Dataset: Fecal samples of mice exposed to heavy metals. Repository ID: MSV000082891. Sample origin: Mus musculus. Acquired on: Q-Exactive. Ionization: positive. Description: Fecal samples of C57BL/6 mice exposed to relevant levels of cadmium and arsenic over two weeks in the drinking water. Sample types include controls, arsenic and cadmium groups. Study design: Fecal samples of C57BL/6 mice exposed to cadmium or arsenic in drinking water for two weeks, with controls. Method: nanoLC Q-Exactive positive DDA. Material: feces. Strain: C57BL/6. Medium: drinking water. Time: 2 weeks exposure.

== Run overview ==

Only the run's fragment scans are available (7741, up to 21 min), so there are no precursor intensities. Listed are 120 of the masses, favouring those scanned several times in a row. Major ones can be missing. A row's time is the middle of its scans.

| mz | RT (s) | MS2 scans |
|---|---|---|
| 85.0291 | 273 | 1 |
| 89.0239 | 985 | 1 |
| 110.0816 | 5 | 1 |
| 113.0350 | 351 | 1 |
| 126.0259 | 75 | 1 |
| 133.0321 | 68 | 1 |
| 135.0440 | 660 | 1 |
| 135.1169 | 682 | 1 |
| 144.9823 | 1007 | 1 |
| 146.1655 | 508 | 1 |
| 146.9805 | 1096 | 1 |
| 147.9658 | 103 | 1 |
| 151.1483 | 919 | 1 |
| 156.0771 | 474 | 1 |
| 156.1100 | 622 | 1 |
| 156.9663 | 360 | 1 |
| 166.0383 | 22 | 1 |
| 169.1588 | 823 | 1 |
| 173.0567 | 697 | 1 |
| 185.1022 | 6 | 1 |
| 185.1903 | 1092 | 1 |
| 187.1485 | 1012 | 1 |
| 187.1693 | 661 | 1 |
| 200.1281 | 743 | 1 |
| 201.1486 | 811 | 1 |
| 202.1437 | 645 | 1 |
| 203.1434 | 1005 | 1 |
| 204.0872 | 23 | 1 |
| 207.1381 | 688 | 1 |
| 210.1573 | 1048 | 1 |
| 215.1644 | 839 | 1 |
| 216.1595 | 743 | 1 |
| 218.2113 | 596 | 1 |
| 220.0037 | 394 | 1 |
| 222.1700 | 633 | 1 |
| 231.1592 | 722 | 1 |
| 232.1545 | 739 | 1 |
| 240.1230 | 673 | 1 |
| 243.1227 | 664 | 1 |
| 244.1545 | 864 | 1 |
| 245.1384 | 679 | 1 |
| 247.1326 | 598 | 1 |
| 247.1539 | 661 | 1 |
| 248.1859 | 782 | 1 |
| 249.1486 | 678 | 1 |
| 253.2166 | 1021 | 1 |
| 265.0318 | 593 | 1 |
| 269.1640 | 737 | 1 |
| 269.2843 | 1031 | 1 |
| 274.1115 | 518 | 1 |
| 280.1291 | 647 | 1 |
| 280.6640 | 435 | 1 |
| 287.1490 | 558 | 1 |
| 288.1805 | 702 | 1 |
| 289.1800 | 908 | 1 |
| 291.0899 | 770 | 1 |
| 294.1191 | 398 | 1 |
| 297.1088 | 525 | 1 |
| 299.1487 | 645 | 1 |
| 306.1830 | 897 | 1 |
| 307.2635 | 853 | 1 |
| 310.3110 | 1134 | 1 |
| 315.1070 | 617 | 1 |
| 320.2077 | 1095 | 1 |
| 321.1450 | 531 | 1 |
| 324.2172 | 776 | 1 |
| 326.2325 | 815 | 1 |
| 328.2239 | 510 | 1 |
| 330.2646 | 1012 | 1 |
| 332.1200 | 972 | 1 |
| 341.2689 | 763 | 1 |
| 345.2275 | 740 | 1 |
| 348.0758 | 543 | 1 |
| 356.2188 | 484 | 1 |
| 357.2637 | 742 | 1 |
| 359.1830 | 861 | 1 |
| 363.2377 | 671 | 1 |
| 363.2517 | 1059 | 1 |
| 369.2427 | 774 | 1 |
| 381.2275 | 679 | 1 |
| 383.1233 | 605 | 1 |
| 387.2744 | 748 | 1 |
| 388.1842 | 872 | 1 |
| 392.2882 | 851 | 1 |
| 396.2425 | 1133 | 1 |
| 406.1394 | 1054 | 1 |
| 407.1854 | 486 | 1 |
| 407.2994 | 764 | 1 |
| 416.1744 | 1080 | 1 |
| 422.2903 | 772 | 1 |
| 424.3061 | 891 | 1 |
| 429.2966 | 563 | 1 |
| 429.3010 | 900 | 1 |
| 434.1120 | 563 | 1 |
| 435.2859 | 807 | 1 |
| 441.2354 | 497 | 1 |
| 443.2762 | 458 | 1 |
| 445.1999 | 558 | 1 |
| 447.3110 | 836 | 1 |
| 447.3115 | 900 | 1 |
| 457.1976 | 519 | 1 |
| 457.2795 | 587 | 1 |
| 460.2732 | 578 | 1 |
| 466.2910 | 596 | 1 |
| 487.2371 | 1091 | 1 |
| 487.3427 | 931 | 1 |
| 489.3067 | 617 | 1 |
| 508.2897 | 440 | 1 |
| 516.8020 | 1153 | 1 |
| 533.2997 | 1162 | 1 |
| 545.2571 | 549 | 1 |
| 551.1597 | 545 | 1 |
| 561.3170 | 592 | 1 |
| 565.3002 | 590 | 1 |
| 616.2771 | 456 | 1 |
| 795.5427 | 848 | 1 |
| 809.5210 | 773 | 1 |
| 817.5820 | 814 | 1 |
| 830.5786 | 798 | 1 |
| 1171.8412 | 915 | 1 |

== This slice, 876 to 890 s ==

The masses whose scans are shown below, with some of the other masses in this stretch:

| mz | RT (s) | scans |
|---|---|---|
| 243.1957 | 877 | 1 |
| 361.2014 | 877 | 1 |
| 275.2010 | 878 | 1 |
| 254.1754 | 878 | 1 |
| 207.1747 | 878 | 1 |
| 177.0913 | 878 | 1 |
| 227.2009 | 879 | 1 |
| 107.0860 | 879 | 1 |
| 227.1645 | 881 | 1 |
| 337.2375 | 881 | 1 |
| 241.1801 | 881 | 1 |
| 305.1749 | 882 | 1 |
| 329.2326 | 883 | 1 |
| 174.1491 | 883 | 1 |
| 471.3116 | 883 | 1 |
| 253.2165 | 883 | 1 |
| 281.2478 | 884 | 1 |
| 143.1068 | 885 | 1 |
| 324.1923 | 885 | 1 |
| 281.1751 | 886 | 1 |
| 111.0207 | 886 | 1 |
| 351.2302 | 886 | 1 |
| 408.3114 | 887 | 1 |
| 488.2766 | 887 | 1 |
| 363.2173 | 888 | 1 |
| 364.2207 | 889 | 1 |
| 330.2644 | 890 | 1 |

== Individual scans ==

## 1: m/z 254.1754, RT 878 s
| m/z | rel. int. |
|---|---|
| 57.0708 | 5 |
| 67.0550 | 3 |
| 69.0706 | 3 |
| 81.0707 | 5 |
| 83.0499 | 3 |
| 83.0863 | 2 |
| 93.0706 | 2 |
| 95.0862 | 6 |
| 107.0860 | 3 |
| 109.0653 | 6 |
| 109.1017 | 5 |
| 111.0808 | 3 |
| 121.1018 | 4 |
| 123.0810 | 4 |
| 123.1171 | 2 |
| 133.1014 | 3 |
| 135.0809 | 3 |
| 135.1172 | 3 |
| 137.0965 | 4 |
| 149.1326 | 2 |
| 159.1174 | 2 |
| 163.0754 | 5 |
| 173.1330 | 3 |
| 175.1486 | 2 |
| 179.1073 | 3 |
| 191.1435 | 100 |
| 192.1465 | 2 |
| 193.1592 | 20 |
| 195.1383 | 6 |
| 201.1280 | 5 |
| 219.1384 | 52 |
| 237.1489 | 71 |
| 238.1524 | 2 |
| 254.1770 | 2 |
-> C14H24NO3+; most likely C14H20O3 as [M+NH4]+. No structure assigned. Confidence 0.99.
Peak assignments:
  57.0708 = C4H9+
  81.0707 = C6H9+
  95.0862 = C7H11+
  109.0653 = C7H9O+
  109.1017 = C8H13+
  121.1018 = C9H13+
  137.0965 = C9H13O+
  191.1435 = C13H19O+ (loss of CH5NO2)
  193.1592 = C13H21O+ (loss of CH3NO2)
  195.1383 = C12H19O2+ (loss of C2H5NO)
  201.1280 = C14H17O+ (loss of 2 H2O + NH3)
  219.1384 = C14H19O2+ (loss of H2O + NH3)
  237.1489 = C14H21O3+ (loss of NH3)
  254.1770 = precursor

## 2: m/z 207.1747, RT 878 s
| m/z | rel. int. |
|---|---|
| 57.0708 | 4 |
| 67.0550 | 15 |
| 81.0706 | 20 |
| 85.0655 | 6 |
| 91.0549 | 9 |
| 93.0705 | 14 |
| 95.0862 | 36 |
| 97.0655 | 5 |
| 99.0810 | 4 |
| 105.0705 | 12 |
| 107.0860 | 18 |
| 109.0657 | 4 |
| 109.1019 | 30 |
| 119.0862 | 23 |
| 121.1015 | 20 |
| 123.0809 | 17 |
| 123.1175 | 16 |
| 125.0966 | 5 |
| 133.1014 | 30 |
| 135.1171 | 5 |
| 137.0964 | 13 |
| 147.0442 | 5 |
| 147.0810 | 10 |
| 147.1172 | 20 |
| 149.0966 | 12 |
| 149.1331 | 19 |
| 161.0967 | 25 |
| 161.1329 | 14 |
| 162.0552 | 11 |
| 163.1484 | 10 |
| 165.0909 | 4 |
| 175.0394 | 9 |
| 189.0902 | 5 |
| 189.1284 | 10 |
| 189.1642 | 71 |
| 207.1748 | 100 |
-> Ion formula C14H23O+; adduct and structure open. Confidence 1.00.
Peak assignments:
  57.0708 = C4H9+
  67.0550 = C5H7+
  81.0706 = C6H9+
  85.0655 = C5H9O+
  91.0549 = C7H7+
  93.0705 = C7H9+
  95.0862 = C7H11+
  97.0655 = C6H9O+
  99.0810 = C6H11O+
  105.0705 = C8H9+
  107.0860 = C8H11+
  109.0657 = C7H9O+ (loss of C7H14)
  109.1019 = C8H13+ (loss of C6H10O)
  119.0862 = C9H11+ (loss of C5H12O)
  121.1015 = C9H13+ (loss of C5H10O)
  123.0809 = C8H11O+ (loss of C6H12)
  123.1175 = C9H15+ (loss of C5H8O)
  125.0966 = C8H13O+ (loss of C6H10)
  133.1014 = C10H13+ (loss of C4H10O)
  135.1171 = C10H15+ (loss of C4H8O)
  137.0964 = C9H13O+ (loss of C5H10)
  147.1172 = C11H15+ (loss of C3H8O)
  149.0966 = C10H13O+ (loss of C4H10)
  149.1331 = C11H17+ (loss of C3H6O)
  161.1329 = C12H17+ (loss of C2H6O)
  163.1484 = C12H19+ (loss of C2H4O)
  189.1642 = C14H21+ (loss of H2O)
  207.1748 = precursor

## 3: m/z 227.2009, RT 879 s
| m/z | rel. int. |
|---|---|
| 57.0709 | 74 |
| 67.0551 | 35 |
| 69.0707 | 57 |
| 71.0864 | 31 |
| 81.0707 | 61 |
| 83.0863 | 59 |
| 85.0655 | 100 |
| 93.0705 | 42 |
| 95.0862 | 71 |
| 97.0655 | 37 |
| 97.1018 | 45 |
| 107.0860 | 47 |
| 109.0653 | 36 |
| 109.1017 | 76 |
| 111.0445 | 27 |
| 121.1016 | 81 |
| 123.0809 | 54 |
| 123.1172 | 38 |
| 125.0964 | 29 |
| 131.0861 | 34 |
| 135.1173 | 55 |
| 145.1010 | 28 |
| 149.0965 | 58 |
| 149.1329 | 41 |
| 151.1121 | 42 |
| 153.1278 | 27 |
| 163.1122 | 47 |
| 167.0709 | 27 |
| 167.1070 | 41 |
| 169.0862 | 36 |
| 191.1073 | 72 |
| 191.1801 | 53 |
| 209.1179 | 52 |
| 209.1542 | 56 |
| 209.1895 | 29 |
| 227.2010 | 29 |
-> C14H27O2+; most likely C14H26O2 as [M+H]+. No structure assigned. Confidence 0.95. Likely class: Fatty Acyls.
Peak assignments:
  57.0709 = C4H9+
  67.0551 = C5H7+
  69.0707 = C5H9+
  71.0864 = C5H11+
  81.0707 = C6H9+
  83.0863 = C6H11+
  85.0655 = C5H9O+
  93.0705 = C7H9+
  95.0862 = C7H11+
  97.0655 = C6H9O+
  97.1018 = C7H13+
  107.0860 = C8H11+
  109.0653 = C7H9O+
  109.1017 = C8H13+
  121.1016 = C9H13+
  123.0809 = C8H11O+
  123.1172 = C9H15+
  125.0964 = C8H13O+
  149.1329 = C11H17+
  153.1278 = C10H17O+ (loss of C4H10O)
  191.1801 = C14H23+ (loss of 2 H2O)
  227.2010 = precursor

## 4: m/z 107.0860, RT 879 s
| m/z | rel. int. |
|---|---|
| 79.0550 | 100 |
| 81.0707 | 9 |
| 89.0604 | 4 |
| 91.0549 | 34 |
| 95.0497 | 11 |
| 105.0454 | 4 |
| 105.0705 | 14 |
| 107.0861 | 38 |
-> Ion formula probably C8H11+. Confidence 0.82.
Peak assignments:
  79.0550 = C6H7+ (loss of C2H4)
  81.0707 = C6H9+ (loss of C2H2)
  91.0549 = C7H7+ (loss of CH4)
  107.0861 = precursor

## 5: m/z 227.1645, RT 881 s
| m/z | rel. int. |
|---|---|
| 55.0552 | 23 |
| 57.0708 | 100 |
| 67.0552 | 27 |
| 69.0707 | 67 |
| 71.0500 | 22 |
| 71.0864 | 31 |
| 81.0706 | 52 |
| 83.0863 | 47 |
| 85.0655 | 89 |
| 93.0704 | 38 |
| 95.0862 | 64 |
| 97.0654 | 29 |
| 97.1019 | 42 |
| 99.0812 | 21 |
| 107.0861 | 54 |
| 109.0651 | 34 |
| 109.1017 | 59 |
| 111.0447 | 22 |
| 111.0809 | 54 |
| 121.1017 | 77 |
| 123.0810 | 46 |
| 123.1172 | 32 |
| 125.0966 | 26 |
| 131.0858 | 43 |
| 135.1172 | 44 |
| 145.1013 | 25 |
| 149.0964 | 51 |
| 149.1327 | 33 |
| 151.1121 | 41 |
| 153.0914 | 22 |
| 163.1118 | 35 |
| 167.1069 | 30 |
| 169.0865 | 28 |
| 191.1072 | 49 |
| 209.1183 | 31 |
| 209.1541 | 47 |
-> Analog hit: 5-Dodecanolide | CCCCCCCC1CCCC(=O)O1 | [M+H]+ | delta +27.9949 | +CO. That gives C13H22O3 ([M+H]+). Treat the relationship as a lead only.
Peak assignments:
  55.0552 = C4H7+
  57.0708 = C4H9+
  67.0552 = C5H7+
  69.0707 = C5H9+
  71.0864 = C5H11+
  81.0706 = C6H9+
  83.0863 = C6H11+
  85.0655 = C5H9O+
  93.0704 = C7H9+
  95.0862 = C7H11+
  97.0654 = C6H9O+
  97.1019 = C7H13+
  99.0812 = C6H11O+
  107.0861 = C8H11+
  109.0651 = C7H9O+
  109.1017 = C8H13+
  111.0447 = C6H7O2+
  111.0809 = C7H11O+
  121.1017 = C9H13+
  123.0810 = C8H11O+
  123.1172 = C9H15+
  125.0966 = C8H13O+
  135.1172 = C10H15+ (loss of C3H8O3)
  145.1013 = C11H13+
  149.0964 = C10H13O+
  151.1121 = C10H15O+ (loss of C3H8O2)
  153.0914 = C9H13O2+ (loss of C4H10O)
  163.1118 = C11H15O+
  167.1069 = C10H15O2+ (loss of C3H8O)
  169.0865 = C9H13O3+ (loss of C4H10)
  209.1541 = C13H21O2+ (loss of H2O)

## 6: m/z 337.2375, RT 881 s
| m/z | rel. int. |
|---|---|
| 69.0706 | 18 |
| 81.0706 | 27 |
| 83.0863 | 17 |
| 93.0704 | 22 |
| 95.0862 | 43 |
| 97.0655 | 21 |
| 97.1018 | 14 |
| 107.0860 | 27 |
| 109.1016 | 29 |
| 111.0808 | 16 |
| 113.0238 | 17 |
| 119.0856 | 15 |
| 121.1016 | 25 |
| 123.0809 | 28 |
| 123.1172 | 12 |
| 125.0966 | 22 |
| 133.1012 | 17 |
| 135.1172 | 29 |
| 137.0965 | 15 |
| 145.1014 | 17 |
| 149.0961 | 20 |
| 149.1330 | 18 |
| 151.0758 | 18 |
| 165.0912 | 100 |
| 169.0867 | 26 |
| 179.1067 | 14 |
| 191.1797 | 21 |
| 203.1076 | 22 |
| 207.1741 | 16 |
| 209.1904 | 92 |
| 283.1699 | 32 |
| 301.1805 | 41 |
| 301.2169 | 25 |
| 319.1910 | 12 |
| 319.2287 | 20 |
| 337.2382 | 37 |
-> Ion formula C20H33O4+; adduct and structure open. Confidence 1.00.
Peak assignments:
  69.0706 = C5H9+
  81.0706 = C6H9+
  83.0863 = C6H11+
  93.0704 = C7H9+
  95.0862 = C7H11+
  97.0655 = C6H9O+
  97.1018 = C7H13+
  107.0860 = C8H11+
  109.1016 = C8H13+
  111.0808 = C7H11O+
  113.0238 = C5H5O3+
  119.0856 = C9H11+
  121.1016 = C9H13+
  123.0809 = C8H11O+
  123.1172 = C9H15+
  125.0966 = C8H13O+
  133.1012 = C10H13+
  135.1172 = C10H15+
  137.0965 = C9H13O+
  145.1014 = C11H13+
  149.0961 = C10H13O+
  149.1330 = C11H17+
  151.0758 = C9H11O2+
  165.0912 = C10H13O2+
  169.0867 = C9H13O3+
  179.1067 = C11H15O2+
  191.1797 = C14H23+
  207.1741 = C14H23O+
  209.1904 = C14H25O+
  301.2169 = C20H29O2+ (loss of 2 H2O)
  319.2287 = C20H31O3+ (loss of H2O)
  337.2382 = precursor

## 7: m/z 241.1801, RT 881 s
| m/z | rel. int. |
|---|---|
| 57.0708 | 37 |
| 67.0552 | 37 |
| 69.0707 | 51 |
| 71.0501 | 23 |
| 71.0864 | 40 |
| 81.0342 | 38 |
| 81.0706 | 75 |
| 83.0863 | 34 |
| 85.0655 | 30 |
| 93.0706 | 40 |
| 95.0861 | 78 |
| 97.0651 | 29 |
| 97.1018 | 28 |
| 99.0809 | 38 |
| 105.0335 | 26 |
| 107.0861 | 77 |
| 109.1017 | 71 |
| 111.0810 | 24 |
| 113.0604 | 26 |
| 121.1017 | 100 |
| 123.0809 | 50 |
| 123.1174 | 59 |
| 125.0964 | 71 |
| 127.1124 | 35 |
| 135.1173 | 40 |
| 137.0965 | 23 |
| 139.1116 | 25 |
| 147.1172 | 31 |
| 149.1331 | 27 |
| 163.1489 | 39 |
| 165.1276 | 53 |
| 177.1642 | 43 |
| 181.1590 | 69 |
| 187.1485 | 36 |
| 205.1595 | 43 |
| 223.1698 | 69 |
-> Ion formula C14H25O3+; adduct and structure open. Confidence 0.98.
Peak assignments:
  57.0708 = C4H9+
  67.0552 = C5H7+
  69.0707 = C5H9+
  71.0501 = C4H7O+
  71.0864 = C5H11+
  81.0342 = C5H5O+
  81.0706 = C6H9+
  83.0863 = C6H11+
  85.0655 = C5H9O+
  93.0706 = C7H9+
  95.0861 = C7H11+
  97.0651 = C6H9O+
  97.1018 = C7H13+
  99.0809 = C6H11O+
  105.0335 = C7H5O+
  107.0861 = C8H11+
  109.1017 = C8H13+
  111.0810 = C7H11O+
  113.0604 = C6H9O2+
  121.1017 = C9H13+
  123.0809 = C8H11O+
  123.1174 = C9H15+
  125.0964 = C8H13O+
  127.1124 = C8H15O+
  135.1173 = C10H15+
  137.0965 = C9H13O+
  139.1116 = C9H15O+
  147.1172 = C11H15+
  149.1331 = C11H17+ (loss of C3H8O3)
  163.1489 = C12H19+ (loss of C2H6O3)
  165.1276 = C11H17O+ (loss of C3H8O2)
  177.1642 = C13H21+ (loss of CH2O2 + H2O)
  181.1590 = C12H21O+ (loss of C2H4O2)
  187.1485 = C14H19+ (loss of 3 H2O)
  205.1595 = C14H21O+ (loss of 2 H2O)
  223.1698 = C14H23O2+ (loss of H2O)

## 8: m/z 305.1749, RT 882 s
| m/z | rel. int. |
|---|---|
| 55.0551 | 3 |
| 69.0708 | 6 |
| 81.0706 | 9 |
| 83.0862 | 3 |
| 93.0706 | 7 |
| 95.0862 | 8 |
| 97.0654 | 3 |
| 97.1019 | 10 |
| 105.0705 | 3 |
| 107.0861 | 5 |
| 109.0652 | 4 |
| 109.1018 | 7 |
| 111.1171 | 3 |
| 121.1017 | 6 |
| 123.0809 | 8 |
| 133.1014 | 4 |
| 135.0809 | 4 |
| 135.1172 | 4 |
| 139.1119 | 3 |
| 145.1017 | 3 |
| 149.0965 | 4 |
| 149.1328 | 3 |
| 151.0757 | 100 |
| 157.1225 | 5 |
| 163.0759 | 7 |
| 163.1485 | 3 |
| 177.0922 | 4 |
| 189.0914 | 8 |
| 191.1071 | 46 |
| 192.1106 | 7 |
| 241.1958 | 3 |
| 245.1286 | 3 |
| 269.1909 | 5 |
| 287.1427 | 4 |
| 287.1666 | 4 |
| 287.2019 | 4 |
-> Ion formula C18H25O4+; adduct and structure open. Confidence 1.00. Likely class: Benzopyrans.
Peak assignments:
  69.0708 = C5H9+
  81.0706 = C6H9+
  93.0706 = C7H9+
  95.0862 = C7H11+
  97.1019 = C7H13+
  107.0861 = C8H11+
  109.0652 = C7H9O+
  109.1018 = C8H13+
  121.1017 = C9H13+
  123.0809 = C8H11O+
  151.0757 = C9H11O2+
  157.1225 = C9H17O2+
  163.0759 = C10H11O2+
  189.0914 = C12H13O2+
  191.1071 = C12H15O2+

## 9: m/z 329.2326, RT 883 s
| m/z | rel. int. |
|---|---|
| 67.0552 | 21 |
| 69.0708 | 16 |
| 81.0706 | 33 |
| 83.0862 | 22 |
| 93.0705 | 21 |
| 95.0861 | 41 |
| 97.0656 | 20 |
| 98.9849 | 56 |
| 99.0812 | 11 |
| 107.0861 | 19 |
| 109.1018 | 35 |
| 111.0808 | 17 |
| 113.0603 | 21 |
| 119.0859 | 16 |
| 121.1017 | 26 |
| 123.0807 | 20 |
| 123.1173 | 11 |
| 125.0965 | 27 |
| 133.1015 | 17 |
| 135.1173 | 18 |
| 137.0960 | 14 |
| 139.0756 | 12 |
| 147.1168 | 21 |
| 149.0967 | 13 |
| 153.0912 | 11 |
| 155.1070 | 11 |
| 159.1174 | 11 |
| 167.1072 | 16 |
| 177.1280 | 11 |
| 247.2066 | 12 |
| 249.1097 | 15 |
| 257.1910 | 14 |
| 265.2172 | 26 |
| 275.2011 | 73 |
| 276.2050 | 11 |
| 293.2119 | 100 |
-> Ion formula C18H33O5+; adduct and structure open. Confidence 1.00.
Peak assignments:
  67.0552 = C5H7+
  69.0708 = C5H9+
  81.0706 = C6H9+
  83.0862 = C6H11+
  93.0705 = C7H9+
  95.0861 = C7H11+
  97.0656 = C6H9O+
  99.0812 = C6H11O+
  107.0861 = C8H11+
  109.1018 = C8H13+
  111.0808 = C7H11O+
  113.0603 = C6H9O2+
  119.0859 = C9H11+
  121.1017 = C9H13+
  123.0807 = C8H11O+
  123.1173 = C9H15+
  125.0965 = C8H13O+
  133.1015 = C10H13+
  135.1173 = C10H15+
  137.0960 = C9H13O+
  139.0756 = C8H11O2+
  147.1168 = C11H15+
  149.0967 = C10H13O+
  153.0912 = C9H13O2+
  155.1070 = C9H15O2+
  159.1174 = C12H15+
  167.1072 = C10H15O2+
  177.1280 = C12H17O+
  247.2066 = C17H27O+
  257.1910 = C18H25O+
  265.2172 = C17H29O2+ (loss of CH2O2 + H2O)
  275.2011 = C18H27O2+ (loss of 3 H2O)
  293.2119 = C18H29O3+ (loss of 2 H2O)

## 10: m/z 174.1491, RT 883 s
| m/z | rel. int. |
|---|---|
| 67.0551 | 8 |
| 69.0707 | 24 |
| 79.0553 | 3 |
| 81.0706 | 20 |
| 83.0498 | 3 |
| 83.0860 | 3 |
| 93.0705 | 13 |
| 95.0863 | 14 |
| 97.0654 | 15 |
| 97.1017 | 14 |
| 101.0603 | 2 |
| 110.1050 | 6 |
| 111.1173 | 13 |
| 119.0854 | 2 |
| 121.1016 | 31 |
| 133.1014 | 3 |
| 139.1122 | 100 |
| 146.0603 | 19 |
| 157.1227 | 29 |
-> C9H20NO2+; most likely C9H16O2 as [M+NH4]+. No structure assigned. Confidence 0.96. Likely class: Lactones.
Structure candidates for C9H16O2 [M+NH4]+, most likely first:
  -Nonanolactone, CCCCCC1CCC(=O)O1 (20%)
  3-Methyl-4-octanolide, CCCCC1OC(=O)CC1C (11%)
  6-methyl-6-propyloxan-2-one, CCCC1(C)CCCC(=O)O1 (7%)
  6,6-diethyloxan-2-one, CCC1(CC)CCCC(=O)O1 (6%)
  4-methyl-4-pentyloxetan-2-one, CCCCCC1(C)CC(=O)O1 (4%)
  none of these (52%)
Peak assignments:
  67.0551 = C5H7+
  69.0707 = C5H9+
  81.0706 = C6H9+
  93.0705 = C7H9+
  95.0863 = C7H11+
  97.0654 = C6H9O+
  97.1017 = C7H13+ (loss of C2H7NO2)
  111.1173 = C8H15+ (loss of CH5NO2)
  121.1016 = C9H13+ (loss of 2 H2O + NH3)
  139.1122 = C9H15O+ (loss of H2O + NH3)
  157.1227 = C9H17O2+ (loss of NH3)

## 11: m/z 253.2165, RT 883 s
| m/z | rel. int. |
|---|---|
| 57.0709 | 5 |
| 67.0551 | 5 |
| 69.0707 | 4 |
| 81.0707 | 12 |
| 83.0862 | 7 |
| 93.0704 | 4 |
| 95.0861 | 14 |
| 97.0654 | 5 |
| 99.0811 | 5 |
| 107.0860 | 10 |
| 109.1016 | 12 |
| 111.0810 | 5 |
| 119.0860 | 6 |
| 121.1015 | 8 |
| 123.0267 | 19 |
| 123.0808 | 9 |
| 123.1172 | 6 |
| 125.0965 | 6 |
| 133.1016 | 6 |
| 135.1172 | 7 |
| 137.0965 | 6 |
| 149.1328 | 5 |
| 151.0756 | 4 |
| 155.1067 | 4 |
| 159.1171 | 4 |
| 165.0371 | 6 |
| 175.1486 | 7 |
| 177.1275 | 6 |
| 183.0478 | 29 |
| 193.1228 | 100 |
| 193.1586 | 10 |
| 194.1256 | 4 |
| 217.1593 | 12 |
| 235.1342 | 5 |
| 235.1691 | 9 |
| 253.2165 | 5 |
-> Ion formula probably C16H29O2+. Some main peaks are unassigned, so the spectrum may be mixed.

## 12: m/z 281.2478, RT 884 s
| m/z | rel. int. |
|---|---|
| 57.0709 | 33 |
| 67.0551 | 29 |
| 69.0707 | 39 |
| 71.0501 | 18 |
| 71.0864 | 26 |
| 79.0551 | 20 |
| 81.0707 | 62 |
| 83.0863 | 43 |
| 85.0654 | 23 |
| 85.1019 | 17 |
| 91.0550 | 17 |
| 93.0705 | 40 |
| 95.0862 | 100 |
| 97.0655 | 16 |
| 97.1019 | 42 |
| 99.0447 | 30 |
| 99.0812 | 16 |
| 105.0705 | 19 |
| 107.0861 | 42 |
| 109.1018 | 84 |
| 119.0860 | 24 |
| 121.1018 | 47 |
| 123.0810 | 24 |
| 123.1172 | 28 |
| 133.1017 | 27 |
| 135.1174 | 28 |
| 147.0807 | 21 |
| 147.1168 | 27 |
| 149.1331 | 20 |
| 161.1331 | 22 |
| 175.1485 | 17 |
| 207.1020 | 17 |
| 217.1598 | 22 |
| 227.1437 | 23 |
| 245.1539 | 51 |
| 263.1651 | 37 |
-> Ion formula C18H33O2+; adduct and structure open. Confidence 1.00.
Peak assignments:
  57.0709 = C4H9+
  67.0551 = C5H7+
  69.0707 = C5H9+
  71.0501 = C4H7O+
  71.0864 = C5H11+
  79.0551 = C6H7+
  81.0707 = C6H9+
  83.0863 = C6H11+
  85.0654 = C5H9O+
  85.1019 = C6H13+
  91.0550 = C7H7+
  93.0705 = C7H9+
  95.0862 = C7H11+
  97.0655 = C6H9O+
  97.1019 = C7H13+
  99.0447 = C5H7O2+
  99.0812 = C6H11O+
  105.0705 = C8H9+
  107.0861 = C8H11+
  109.1018 = C8H13+
  119.0860 = C9H11+
  121.1018 = C9H13+
  123.0810 = C8H11O+
  123.1172 = C9H15+
  133.1017 = C10H13+
  135.1174 = C10H15+
  147.1168 = C11H15+
  149.1331 = C11H17+

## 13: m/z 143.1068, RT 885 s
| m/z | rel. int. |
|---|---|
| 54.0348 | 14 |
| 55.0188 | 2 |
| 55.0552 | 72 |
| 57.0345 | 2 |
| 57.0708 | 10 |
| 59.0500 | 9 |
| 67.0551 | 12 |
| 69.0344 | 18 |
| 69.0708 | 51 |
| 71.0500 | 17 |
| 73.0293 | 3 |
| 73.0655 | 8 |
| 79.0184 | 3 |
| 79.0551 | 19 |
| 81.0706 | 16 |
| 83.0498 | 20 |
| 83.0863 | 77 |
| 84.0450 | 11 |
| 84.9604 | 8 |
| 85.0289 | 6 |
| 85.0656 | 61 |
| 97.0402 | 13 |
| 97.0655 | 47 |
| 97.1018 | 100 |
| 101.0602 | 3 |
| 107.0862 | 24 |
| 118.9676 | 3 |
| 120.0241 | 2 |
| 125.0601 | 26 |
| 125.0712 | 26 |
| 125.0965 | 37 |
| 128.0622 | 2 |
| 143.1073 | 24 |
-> C8H15O2+; most likely C8H14O2 as [M+H]+. No structure assigned. Confidence 0.83.
Peak assignments:
  55.0552 = C4H7+ (loss of C4H8O2)
  57.0708 = C4H9+ (loss of C4H6O2)
  59.0500 = C3H7O+ (loss of C5H8O)
  67.0551 = C5H7+ (loss of C3H8O2)
  69.0344 = C4H5O+ (loss of C4H10O)
  69.0708 = C5H9+ (loss of C3H6O2)
  71.0500 = C4H7O+ (loss of C4H8O)
  73.0655 = C4H9O+ (loss of C4H6O)
  79.0551 = C6H7+
  81.0706 = C6H9+ (loss of C2H6O2)
  83.0498 = C5H7O+ (loss of C3H8O)
  83.0863 = C6H11+ (loss of C2H4O2)
  85.0289 = C4H5O2+ (loss of C4H10)
  85.0656 = C5H9O+ (loss of C3H6O)
  97.0655 = C6H9O+ (loss of C2H6O)
  97.1018 = C7H13+ (loss of CH2O2)
  107.0862 = C8H11+ (loss of 2 H2O)
  125.0965 = C8H13O+ (loss of H2O)
  143.1073 = precursor

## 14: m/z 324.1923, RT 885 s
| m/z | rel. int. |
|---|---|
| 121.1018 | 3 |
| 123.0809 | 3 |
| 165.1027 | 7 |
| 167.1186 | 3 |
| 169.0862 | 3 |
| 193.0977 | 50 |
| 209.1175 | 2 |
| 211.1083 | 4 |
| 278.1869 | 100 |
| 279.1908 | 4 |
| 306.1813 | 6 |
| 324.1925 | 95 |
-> C16H26N3O4+; most likely C16H25N3O4 as [M+H]+. No structure assigned. Confidence 0.98. Likely class: Carboxylic acids and derivatives.
Peak assignments:
  165.1027 = C9H13N2O+
  193.0977 = C10H13N2O2+
  278.1869 = C15H24N3O2+ (loss of CH2O2)
  306.1813 = C16H24N3O3+ (loss of H2O)
  324.1925 = precursor

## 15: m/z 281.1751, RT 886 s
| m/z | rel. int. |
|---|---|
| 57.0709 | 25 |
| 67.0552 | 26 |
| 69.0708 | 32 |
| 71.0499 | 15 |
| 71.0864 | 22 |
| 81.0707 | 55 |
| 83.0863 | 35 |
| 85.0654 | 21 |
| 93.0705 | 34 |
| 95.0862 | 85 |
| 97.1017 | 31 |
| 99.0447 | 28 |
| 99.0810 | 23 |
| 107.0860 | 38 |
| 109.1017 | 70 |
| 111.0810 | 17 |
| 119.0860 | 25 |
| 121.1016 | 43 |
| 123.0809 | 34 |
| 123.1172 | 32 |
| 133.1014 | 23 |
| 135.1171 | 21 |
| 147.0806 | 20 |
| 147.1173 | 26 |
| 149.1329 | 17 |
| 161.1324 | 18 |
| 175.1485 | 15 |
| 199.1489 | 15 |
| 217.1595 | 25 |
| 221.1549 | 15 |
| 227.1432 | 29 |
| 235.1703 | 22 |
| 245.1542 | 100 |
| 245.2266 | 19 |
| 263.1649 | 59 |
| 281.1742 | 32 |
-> Ion formula C16H25O4+; adduct and structure open. Confidence 1.00.
Peak assignments:
  57.0709 = C4H9+
  67.0552 = C5H7+
  69.0708 = C5H9+
  71.0499 = C4H7O+
  71.0864 = C5H11+
  81.0707 = C6H9+
  83.0863 = C6H11+
  85.0654 = C5H9O+
  93.0705 = C7H9+
  95.0862 = C7H11+
  97.1017 = C7H13+
  99.0447 = C5H7O2+
  99.0810 = C6H11O+
  107.0860 = C8H11+
  109.1017 = C8H13+
  111.0810 = C7H11O+
  119.0860 = C9H11+
  121.1016 = C9H13+
  123.0809 = C8H11O+
  123.1172 = C9H15+
  133.1014 = C10H13+
  135.1171 = C10H15+
  147.0806 = C10H11O+
  147.1173 = C11H15+
  149.1329 = C11H17+
  161.1324 = C12H17+
  175.1485 = C13H19+
  199.1489 = C15H19+
  217.1595 = C15H21O+ (loss of CH2O2 + H2O)
  221.1549 = C14H21O2+ (loss of C2H4O2)
  227.1432 = C16H19O+ (loss of 3 H2O)
  235.1703 = C15H23O2+ (loss of CH2O2)
  245.1542 = C16H21O2+ (loss of 2 H2O)
  263.1649 = C16H23O3+ (loss of H2O)
  281.1742 = precursor

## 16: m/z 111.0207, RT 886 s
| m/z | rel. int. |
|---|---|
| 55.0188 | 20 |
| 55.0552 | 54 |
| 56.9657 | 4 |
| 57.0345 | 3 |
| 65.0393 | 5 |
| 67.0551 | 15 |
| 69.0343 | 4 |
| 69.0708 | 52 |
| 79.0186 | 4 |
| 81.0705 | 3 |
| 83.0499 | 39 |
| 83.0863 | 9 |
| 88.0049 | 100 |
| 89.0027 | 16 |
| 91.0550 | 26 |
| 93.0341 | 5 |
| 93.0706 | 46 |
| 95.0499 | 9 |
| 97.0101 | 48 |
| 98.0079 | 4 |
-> By mass alone: 55.0188 C3H3O+.

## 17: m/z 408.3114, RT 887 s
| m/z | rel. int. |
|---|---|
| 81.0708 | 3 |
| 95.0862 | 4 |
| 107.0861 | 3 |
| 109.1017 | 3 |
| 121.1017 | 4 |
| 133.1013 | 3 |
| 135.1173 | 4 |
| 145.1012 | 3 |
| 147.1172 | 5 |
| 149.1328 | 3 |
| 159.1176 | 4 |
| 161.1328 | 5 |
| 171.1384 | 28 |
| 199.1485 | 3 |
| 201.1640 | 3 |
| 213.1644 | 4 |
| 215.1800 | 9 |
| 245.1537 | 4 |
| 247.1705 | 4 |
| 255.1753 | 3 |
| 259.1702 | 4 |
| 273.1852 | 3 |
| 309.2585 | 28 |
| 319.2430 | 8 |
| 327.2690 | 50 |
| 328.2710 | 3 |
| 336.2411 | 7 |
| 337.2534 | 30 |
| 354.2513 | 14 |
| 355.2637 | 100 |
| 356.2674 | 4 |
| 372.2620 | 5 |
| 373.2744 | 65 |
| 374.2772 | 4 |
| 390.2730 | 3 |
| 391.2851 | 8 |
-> Tentatively 12-Ketolithocholic acid, CC(CCC(=O)O)C1CCC2C3CCC4CC(O)CCC4(C)C3CC(=O)C12C (C24H38O4, [M+NH4]+). Confidence 0.55. Likely class: Steroids and steroid derivatives.
Structure candidates for C24H38O4 [M+NH4]+, most likely first:
  12-Ketolithocholic acid, CC(CCC(=O)O)C1CCC2C3CCC4CC(O)CCC4(C)C3CC(=O)C12C (55%)
  7beta-Hydroxy-12-oxo-5beta-cholan-24-oic Acid, CC(CCC(=O)O)C1CCC2C3C(O)CC4CCCCC4(C)C3CC(=O)C12C (7%)
  3a,7k-chenodeoxy-cholic-acid, CC(CCC(=O)O)C1CCC2C3C(=O)CC4CC(O)CCC4(C)C3CCC12C (6%)
  none of these (32%)
Peak assignments:
  95.0862 = C7H11+
  121.1017 = C9H13+
  135.1173 = C10H15+
  147.1172 = C11H15+
  161.1328 = C12H17+
  171.1384 = C10H19O2+
  215.1800 = C16H23+
  309.2585 = C23H33+
  319.2430 = C24H31+
  327.2690 = C23H35O+
  337.2534 = C24H33O+
  355.2637 = C24H35O2+ (loss of 2 H2O + NH3)
  373.2744 = C24H37O3+ (loss of H2O + NH3)
  391.2851 = C24H39O4+ (loss of NH3)

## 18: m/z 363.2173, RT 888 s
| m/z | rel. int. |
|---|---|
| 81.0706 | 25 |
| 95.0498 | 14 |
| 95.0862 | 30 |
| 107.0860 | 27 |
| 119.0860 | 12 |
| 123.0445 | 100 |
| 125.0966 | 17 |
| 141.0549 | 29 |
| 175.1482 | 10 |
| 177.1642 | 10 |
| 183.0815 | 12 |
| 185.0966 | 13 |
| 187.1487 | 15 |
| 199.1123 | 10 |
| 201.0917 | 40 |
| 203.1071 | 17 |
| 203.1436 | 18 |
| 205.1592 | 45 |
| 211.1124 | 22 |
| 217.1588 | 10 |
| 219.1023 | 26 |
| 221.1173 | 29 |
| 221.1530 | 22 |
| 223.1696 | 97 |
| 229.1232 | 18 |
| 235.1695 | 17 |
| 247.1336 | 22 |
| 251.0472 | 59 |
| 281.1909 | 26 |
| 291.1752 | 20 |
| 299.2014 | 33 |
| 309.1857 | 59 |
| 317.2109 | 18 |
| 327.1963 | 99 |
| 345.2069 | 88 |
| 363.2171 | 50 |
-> C21H31O5+; most likely C21H30O5 as [M+H]+. No structure assigned. Confidence 0.96. Likely class: Prenol lipids.
Structure candidates for C21H30O5 [M+H]+, most likely first:
  Tricycloalternarene K, CC(CCCC(C)C1=CCC2(C)OC3=C(CC12)C(=O)CCC3O)C(=O)O (8%)
  CC(CCCC(C)C1=CCC2(C)OC3=C(CC12)C(=O)C(O)CC3)C(=O)O (4%)
  CC(C=O)=CCCC(C)C1=CCC(C)(O)C1CC1=C(O)CCC(O)C1=O (3%)
  none of these (85%)
Peak assignments:
  81.0706 = C6H9+
  95.0498 = C6H7O+
  95.0862 = C7H11+
  107.0860 = C8H11+
  119.0860 = C9H11+
  123.0445 = C7H7O2+
  125.0966 = C8H13O+
  141.0549 = C7H9O3+
  175.1482 = C13H19+
  177.1642 = C13H21+
  183.0815 = C13H11O+
  185.0966 = C13H13O+
  187.1487 = C14H19+
  199.1123 = C14H15O+
  201.0917 = C13H13O2+
  203.1071 = C13H15O2+
  203.1436 = C14H19O+
  205.1592 = C14H21O+
  217.1588 = C15H21O+
  219.1023 = C13H15O3+
  221.1173 = C13H17O3+
  223.1696 = C14H23O2+
  229.1232 = C15H17O2+
  235.1695 = C15H23O2+
  247.1336 = C15H19O3+
  281.1909 = C20H25O+
  291.1752 = C21H23O+
  299.2014 = C20H27O2+ (loss of CH2O2 + H2O)
  309.1857 = C21H25O2+ (loss of 3 H2O)
  317.2109 = C20H29O3+ (loss of CH2O2)
  327.1963 = C21H27O3+ (loss of 2 H2O)
  345.2069 = C21H29O4+ (loss of H2O)
  363.2171 = precursor

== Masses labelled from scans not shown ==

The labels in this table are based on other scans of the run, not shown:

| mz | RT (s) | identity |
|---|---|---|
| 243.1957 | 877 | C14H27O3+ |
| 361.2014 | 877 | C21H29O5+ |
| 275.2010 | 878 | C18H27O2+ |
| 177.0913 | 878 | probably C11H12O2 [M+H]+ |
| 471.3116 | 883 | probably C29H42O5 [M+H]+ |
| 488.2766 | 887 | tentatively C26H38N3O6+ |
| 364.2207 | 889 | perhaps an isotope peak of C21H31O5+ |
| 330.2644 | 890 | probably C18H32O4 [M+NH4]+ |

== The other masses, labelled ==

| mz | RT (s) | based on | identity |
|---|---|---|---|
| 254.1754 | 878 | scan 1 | probably C14H20O3 [M+NH4]+ |
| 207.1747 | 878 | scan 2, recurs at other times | C14H23O+ (perhaps background, or a peak's tail) |
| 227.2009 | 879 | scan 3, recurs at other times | probably C14H26O2 [M+H]+ (perhaps background, or a peak's tail) |
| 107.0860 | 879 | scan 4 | tentatively C8H11+ |
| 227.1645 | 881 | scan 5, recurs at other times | probably C13H22O3 [M+H]+ (perhaps background, or a peak's tail) |
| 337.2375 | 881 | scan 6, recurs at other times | C20H33O4+ (perhaps background, or a peak's tail) |
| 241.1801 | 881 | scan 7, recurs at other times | C14H25O3+ (perhaps background, or a peak's tail) |
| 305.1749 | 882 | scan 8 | C18H25O4+ |
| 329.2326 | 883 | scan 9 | C18H33O5+ |
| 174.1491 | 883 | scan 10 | probably C9H16O2 [M+NH4]+ |
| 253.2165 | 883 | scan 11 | tentatively C16H29O2+ (the spectrum may be mixed) |
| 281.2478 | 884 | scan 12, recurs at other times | C18H33O2+ (perhaps background, or a peak's tail) |
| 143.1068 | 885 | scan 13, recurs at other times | probably C8H14O2 [M+H]+ (perhaps background, or a peak's tail) |
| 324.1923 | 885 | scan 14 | probably C16H25N3O4 [M+H]+ |
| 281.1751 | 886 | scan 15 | C16H25O4+ |
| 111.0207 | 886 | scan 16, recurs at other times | no label (perhaps background, or a peak's tail) |
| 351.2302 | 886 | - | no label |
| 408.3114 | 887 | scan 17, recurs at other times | tentatively 12-Ketolithocholic acid, C24H38O4 [M+NH4]+ (perhaps background, or a peak's tail) |
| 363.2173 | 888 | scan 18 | probably C21H30O5 [M+H]+ |